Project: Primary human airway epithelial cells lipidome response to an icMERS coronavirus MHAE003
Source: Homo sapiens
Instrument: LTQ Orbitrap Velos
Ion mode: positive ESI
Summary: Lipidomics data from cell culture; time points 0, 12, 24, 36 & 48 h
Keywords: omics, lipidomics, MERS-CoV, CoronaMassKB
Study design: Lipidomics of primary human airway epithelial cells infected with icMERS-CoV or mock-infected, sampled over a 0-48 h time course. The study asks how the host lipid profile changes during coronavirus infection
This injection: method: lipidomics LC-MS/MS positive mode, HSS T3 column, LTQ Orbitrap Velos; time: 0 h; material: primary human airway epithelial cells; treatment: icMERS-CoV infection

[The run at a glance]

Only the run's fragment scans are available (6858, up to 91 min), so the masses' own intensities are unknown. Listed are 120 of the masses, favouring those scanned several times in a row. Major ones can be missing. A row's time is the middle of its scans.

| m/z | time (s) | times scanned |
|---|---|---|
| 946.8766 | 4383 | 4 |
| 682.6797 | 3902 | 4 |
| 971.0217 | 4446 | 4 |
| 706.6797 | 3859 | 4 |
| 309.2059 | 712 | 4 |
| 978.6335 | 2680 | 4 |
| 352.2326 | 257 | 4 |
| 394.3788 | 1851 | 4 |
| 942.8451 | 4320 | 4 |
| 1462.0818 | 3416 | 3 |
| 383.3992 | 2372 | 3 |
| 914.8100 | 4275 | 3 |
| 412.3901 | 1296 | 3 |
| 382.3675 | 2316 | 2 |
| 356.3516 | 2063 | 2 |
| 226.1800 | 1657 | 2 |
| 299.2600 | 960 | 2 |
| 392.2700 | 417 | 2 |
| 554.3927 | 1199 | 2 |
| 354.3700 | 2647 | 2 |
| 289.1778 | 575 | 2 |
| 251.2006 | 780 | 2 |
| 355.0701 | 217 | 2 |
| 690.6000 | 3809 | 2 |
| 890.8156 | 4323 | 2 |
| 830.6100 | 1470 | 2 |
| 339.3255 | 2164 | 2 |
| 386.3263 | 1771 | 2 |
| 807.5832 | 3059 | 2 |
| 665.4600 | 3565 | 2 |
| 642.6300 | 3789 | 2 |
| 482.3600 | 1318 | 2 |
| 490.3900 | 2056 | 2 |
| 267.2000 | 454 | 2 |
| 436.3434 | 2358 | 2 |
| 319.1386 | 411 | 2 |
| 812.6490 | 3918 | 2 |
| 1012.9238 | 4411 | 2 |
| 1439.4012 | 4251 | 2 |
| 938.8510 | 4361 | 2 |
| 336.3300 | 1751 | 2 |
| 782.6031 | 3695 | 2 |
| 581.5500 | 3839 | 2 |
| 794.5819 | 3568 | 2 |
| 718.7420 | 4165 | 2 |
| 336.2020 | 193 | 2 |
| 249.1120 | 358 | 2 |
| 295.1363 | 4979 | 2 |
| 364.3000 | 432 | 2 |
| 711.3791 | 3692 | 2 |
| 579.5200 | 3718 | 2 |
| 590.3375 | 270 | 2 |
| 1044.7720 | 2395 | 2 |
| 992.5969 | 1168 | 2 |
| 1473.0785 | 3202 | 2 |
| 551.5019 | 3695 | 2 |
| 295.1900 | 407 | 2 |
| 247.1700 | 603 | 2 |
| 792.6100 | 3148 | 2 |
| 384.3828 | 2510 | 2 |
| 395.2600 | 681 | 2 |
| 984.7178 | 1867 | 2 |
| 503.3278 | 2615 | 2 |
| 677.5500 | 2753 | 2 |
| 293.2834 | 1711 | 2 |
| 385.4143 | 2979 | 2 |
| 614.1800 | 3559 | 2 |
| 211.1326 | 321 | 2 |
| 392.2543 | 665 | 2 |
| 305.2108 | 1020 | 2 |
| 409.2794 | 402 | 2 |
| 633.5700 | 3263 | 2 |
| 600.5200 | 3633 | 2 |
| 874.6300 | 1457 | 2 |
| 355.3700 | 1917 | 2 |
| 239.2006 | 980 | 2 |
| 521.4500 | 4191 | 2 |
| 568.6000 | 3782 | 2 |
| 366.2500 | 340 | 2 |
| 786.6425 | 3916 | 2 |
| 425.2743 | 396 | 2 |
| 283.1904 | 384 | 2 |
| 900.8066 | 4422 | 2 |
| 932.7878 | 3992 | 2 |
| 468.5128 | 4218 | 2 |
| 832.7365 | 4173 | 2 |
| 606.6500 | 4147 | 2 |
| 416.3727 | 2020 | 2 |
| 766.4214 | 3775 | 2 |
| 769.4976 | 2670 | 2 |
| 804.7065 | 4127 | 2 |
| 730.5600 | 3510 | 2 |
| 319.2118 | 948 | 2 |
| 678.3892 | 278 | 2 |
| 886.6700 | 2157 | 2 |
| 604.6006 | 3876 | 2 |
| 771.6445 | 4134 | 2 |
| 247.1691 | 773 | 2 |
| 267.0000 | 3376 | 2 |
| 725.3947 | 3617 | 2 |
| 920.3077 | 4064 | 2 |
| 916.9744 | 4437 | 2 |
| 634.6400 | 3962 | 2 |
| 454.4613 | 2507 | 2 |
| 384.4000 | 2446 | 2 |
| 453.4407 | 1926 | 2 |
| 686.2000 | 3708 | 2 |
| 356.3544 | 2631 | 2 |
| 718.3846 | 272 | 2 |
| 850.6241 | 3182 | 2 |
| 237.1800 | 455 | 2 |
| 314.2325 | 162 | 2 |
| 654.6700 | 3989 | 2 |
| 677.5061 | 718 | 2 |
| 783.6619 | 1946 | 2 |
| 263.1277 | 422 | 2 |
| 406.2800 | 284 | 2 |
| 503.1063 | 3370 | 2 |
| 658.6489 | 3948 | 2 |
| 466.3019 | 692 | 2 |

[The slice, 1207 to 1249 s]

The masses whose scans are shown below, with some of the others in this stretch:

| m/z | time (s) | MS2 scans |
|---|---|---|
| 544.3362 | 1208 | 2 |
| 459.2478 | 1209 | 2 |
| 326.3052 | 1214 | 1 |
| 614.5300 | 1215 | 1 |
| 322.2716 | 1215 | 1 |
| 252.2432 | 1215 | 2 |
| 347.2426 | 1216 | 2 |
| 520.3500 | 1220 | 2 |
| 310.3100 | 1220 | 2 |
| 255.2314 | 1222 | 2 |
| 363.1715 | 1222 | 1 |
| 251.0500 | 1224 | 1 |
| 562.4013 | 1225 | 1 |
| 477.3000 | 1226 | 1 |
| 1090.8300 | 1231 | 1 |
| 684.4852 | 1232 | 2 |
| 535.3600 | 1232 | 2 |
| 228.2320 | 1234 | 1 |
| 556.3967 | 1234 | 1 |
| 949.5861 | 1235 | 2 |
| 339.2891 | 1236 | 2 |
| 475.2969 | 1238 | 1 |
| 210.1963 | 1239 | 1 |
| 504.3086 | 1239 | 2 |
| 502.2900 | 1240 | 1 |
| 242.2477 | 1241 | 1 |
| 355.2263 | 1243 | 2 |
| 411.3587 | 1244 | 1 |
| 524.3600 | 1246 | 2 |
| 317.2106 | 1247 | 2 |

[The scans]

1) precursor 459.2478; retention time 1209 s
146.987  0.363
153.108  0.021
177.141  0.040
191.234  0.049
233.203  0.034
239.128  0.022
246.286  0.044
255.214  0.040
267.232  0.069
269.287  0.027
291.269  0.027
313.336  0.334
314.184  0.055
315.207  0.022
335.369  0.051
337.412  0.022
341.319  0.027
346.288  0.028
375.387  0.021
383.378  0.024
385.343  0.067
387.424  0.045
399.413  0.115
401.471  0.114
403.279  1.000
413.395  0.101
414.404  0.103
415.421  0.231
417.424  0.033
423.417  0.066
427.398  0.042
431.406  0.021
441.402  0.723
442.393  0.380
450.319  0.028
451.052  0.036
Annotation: Best ion formula, uncertain: C21H41NaO7P+. A better scan would help confirm this. Some main peaks are unassigned, so the spectrum may be mixed.

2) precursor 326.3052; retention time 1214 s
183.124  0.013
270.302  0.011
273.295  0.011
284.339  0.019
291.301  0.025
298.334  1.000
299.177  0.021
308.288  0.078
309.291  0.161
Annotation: Ion formula C20H40NO2+; adduct and structure open. A better scan would help confirm this. Some main peaks are unassigned, so the spectrum may be mixed.

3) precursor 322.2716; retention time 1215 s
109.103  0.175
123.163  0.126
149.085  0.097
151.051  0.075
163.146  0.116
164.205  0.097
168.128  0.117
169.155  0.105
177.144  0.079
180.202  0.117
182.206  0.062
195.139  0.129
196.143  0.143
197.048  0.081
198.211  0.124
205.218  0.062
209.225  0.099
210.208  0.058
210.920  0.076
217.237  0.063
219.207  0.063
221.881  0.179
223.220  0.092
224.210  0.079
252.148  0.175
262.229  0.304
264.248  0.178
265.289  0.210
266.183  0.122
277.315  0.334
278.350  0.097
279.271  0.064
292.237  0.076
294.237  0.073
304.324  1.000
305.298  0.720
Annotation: Best ion formula, uncertain: C18H37NNaO2+. Another ion of the same compound would help confirm this.

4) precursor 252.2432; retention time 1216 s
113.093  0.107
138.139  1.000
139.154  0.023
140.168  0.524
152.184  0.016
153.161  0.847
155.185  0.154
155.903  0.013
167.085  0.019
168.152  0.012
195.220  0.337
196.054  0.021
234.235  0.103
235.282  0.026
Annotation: Ion formula C15H30N3+; adduct and structure open. A better scan would help confirm this. Some main peaks are unassigned, so the spectrum may be mixed.

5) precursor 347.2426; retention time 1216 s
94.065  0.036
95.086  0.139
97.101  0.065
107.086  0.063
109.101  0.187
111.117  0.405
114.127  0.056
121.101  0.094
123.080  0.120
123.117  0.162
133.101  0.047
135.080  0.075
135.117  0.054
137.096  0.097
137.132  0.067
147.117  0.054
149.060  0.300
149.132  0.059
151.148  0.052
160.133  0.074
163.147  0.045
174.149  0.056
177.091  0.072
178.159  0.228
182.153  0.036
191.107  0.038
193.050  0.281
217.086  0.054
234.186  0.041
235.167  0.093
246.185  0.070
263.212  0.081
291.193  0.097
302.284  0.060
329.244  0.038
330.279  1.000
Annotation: Low-mass fragments fit 151.148 C11H19+, 147.117 C11H15+, 137.132 C10H17+, 137.096 C9H13O+, 135.117 C10H15+, 123.117 C9H15+, 121.101 C9H13+, 114.127 C7H16N+, 111.117 C8H15+, 109.101 C8H13+, 107.086 C8H11+, 97.101 C7H13+, 95.086 C7H11+. No formula scored well. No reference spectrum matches.

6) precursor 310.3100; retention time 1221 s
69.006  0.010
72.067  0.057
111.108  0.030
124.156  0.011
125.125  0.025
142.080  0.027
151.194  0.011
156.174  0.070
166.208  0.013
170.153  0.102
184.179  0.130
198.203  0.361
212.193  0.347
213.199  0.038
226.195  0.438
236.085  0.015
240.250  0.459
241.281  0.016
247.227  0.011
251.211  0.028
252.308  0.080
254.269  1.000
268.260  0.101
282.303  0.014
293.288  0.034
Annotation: Best ion formula, uncertain: C20H40NO+. Some main peaks are unassigned, so the spectrum may be mixed.

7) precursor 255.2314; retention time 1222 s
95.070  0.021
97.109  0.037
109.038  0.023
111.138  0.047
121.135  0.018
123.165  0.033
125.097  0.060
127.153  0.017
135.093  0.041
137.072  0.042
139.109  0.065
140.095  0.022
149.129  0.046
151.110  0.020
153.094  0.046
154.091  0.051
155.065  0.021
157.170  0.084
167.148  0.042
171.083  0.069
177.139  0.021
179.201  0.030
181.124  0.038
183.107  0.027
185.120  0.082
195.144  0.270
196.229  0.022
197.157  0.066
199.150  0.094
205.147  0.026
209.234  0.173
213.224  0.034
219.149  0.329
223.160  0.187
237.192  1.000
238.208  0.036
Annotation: Best ion formula, uncertain: C16H31O2+. Some main peaks are unassigned, so the spectrum may be mixed.

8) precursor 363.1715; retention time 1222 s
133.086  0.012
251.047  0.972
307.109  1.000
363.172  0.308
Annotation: Likely formula C20H27O4P ([M+H]+, ion C20H28O4P+). Confidence 0.72. Likely class: Organic phosphoric acids and derivatives.
Candidates for C20H27O4P [M+H]+, with the chance of each:
  0.28 bis(4-tert-butylphenyl) hydrogen phosphate, CC(C)(C)c1ccc(OP(=O)(O)Oc2ccc(C(C)(C)C)cc2)cc1
  0.08 bis(2-tert-butylphenyl) hydrogen phosphate, CC(C)(C)c1ccccc1OP(=O)(O)Oc1ccccc1C(C)(C)C
  0.64 other
Peak assignments:
  251.047 C12H12O4P+
  307.109 C16H20O4P+ (loss of C4H8)
  363.172 C20H28O4P+ (precursor)

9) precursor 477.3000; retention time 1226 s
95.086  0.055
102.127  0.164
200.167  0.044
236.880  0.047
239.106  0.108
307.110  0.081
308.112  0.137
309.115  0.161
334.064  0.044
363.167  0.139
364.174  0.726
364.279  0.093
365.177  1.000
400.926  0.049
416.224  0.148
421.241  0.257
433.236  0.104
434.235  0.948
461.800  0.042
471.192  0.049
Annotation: Low-mass fragments fit 102.127 C6H16N+, 95.086 C7H11+. No formula scored well. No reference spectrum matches.

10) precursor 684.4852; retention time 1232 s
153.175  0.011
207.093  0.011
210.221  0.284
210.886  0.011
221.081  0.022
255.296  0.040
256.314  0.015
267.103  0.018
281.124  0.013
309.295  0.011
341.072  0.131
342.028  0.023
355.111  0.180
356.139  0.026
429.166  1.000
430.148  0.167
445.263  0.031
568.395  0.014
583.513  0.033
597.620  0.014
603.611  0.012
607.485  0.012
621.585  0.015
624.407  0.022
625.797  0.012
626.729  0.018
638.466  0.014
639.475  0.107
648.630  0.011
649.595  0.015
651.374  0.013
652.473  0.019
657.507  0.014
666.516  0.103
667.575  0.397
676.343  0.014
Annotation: Likely siloxane background ion. A better scan would help confirm this. Confidence 0.93.

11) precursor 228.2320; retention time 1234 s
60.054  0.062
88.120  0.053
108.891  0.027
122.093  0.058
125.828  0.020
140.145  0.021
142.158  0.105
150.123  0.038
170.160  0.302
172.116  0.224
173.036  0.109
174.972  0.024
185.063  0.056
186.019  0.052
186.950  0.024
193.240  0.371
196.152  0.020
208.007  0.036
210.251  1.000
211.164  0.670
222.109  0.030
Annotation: Best ion formula, uncertain: C14H30NO+. A better scan would help confirm this. Some main peaks are unassigned, so the spectrum may be mixed.

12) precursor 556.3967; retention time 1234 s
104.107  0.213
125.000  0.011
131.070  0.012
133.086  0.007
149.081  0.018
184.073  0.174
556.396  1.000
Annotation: Low-mass fragments fit 104.107 C5H14NO+. Commonly read as 104.107 (choline), though other structures fit. Formula candidates: C27H59NO8P+ 0.27. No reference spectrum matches.

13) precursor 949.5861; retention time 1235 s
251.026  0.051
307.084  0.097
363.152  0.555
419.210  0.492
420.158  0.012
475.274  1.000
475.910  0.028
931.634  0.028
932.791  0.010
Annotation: Best ion formula, uncertain: C56H87O8P2+. A better scan would help confirm this. Confidence 0.74.
Candidates for C28H43O4P [2M+H]+, with the chance of each:
  0.29 bis(2,4-ditert-butylphenyl) hydrogen phosphate, CC(C)(C)c1ccc(OP(=O)(O)Oc2ccc(C(C)(C)C)cc2C(C)(C)C)c(C(C)(C)C)c1
  0.03 bis(2,6-ditert-butylphenyl) hydrogen phosphate, CC(C)(C)c1cccc(C(C)(C)C)c1OP(=O)(O)Oc1c(C(C)(C)C)cccc1C(C)(C)C
  0.68 other
Peak assignments:
  307.084 C12H21O5P2+
  419.210 C20H37O5P2+

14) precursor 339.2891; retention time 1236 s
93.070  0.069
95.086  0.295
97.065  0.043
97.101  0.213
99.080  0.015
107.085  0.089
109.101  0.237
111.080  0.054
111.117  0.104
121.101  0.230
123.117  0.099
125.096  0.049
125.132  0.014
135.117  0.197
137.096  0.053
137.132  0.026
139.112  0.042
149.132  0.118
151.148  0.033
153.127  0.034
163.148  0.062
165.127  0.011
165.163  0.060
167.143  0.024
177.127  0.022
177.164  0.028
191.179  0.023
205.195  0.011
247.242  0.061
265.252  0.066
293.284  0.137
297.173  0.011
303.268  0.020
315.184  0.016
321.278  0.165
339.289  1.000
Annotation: Ion formula C21H39O3+; adduct and structure open. Confidence 1.00.
Peak assignments:
  93.070 C7H9+
  95.086 C7H11+
  97.065 C6H9O+
  97.101 C7H13+
  99.080 C6H11O+
  107.085 C8H11+
  109.101 C8H13+
  111.080 C7H11O+
  111.117 C8H15+
  121.101 C9H13+
  123.117 C9H15+
  125.096 C8H13O+
  125.132 C9H17+
  135.117 C10H15+
  137.096 C9H13O+
  137.132 C10H17+
  139.112 C9H15O+
  149.132 C11H17+
  151.148 C11H19+
  153.127 C10H17O+
  163.148 C12H19+
  165.163 C12H21+
  167.143 C11H19O+
  177.127 C12H17O+
  177.164 C13H21+
  191.179 C14H23+
  247.242 C18H31+ (loss of C3H8O3)
  265.252 C18H33O+ (loss of C3H6O2)
  293.284 C20H37O+ (loss of CH2O2)
  303.268 C21H35O+ (loss of 2 H2O)
  321.278 C21H37O2+ (loss of H2O)
  339.289 C21H39O3+ (precursor)

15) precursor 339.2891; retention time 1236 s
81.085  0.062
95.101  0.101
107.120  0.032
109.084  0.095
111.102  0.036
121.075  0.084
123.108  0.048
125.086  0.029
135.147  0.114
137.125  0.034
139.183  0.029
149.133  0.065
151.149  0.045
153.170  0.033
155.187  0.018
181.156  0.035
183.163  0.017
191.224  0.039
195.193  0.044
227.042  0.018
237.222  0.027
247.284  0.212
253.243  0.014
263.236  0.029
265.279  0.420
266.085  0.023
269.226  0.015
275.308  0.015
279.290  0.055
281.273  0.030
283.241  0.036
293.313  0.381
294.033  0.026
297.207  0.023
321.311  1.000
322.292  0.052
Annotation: Ion formula C21H39O3+; adduct and structure open. A better scan would help confirm this. Some main peaks are unassigned, so the spectrum may be mixed.

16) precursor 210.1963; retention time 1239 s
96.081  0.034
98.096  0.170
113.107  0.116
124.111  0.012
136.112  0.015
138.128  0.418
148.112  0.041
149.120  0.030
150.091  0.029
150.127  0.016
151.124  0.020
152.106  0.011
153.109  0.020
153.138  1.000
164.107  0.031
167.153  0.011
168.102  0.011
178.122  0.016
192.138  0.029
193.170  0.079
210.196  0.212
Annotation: Likely formula C12H23N3 ([M+H]+, ion C12H24N3+). Confidence 0.85.
Peak assignments:
  98.096 C6H12N+
  113.107 C6H13N2+ (loss of C6H11N)
  138.128 C9H16N+ (loss of C3H8N2)
  153.138 C9H17N2+ (loss of C3H7N)
  193.170 C12H21N2+ (loss of NH3)
  210.196 C12H24N3+ (precursor)

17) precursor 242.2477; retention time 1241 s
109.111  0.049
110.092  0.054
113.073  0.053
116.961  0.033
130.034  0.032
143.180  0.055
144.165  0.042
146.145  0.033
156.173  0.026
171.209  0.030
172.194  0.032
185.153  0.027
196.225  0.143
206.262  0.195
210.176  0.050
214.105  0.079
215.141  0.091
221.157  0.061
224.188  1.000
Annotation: Best ion formula, uncertain: C15H32NO+. A better scan would help confirm this. Some main peaks are unassigned, so the spectrum may be mixed.

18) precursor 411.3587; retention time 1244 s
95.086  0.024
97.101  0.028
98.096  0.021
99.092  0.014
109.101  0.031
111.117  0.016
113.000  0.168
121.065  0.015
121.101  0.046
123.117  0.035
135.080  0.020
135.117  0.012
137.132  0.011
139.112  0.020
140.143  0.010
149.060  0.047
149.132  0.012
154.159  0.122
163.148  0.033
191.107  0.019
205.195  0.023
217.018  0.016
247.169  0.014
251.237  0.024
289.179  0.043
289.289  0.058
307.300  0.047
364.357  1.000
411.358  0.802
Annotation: Low-mass fragments fit 154.159 C10H20N+. Formula candidates: C24H47N2O3+ 0.11. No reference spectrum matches.

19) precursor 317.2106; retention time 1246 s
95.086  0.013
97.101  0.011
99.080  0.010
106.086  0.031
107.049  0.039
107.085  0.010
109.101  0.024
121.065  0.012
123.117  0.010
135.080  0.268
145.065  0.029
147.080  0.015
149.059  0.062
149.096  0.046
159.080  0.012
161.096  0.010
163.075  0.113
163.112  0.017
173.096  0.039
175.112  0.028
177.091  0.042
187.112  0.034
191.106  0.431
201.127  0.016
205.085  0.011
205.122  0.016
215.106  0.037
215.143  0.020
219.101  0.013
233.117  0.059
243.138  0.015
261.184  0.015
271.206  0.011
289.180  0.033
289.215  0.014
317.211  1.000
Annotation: Ion formula C20H29O3+; adduct and structure open. Confidence 0.99.
Peak assignments:
  107.049 C7H7O+
  109.101 C8H13+
  135.080 C9H11O+
  145.065 C10H9O+
  149.059 C9H9O2+
  149.096 C10H13O+
  163.075 C10H11O2+
  173.096 C12H13O+
  175.112 C12H15O+
  177.091 C11H13O2+
  187.112 C13H15O+
  191.106 C12H15O2+
  215.106 C14H15O2+
  215.143 C15H19O+
  233.117 C14H17O3+ (loss of C6H12)
  289.180 C18H25O3+ (loss of C2H4)
  317.211 C20H29O3+ (precursor)

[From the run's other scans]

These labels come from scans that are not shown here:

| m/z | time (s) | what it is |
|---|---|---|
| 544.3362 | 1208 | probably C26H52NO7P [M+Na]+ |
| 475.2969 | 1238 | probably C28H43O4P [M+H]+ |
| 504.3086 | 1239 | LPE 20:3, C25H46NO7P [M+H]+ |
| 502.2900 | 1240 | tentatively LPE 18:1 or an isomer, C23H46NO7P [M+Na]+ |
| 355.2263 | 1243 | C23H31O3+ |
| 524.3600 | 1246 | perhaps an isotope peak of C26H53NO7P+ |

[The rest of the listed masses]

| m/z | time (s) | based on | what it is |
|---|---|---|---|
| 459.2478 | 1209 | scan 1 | tentatively C21H41NaO7P+ (the spectrum may be mixed) |
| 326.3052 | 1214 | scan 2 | probably C20H40NO2+ (the spectrum may be mixed) |
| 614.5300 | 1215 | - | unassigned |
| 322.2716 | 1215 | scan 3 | tentatively C18H37NNaO2+ |
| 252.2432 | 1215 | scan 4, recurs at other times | probably C15H30N3+ (the spectrum may be mixed) (perhaps background, or a peak's tail) |
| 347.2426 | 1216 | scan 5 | unassigned |
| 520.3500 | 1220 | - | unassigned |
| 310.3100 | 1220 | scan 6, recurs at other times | tentatively C20H40NO+ (the spectrum may be mixed) (perhaps background, or a peak's tail) |
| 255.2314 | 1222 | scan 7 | tentatively C16H31O2+ (the spectrum may be mixed) |
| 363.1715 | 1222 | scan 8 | probably C20H27O4P [M+H]+ |
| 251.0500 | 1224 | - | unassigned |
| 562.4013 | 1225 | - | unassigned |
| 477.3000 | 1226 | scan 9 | unassigned |
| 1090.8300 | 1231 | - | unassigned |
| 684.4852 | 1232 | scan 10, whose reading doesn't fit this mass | unassigned |
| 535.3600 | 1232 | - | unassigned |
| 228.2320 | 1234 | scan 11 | tentatively C14H30NO+ (the spectrum may be mixed) |
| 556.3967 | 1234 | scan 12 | unassigned |
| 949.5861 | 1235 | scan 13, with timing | probably [2M+H]+ of the molecule that gives 475.2969 (C28H43O4P) |
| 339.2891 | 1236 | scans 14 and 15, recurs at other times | C21H39O3+ (perhaps background, or a peak's tail) |
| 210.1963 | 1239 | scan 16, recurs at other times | probably C12H23N3 [M+H]+ (perhaps background, or a peak's tail) |
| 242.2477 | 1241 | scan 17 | tentatively C15H32NO+ (the spectrum may be mixed) |
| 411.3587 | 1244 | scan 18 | unassigned |
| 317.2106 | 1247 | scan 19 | C20H29O3+ |

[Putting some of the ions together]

- At 1238 s, 2 masses probably come from one molecule, C28H43O4P: 475.2969 [M+H]+ and 949.5861 [2M+H]+.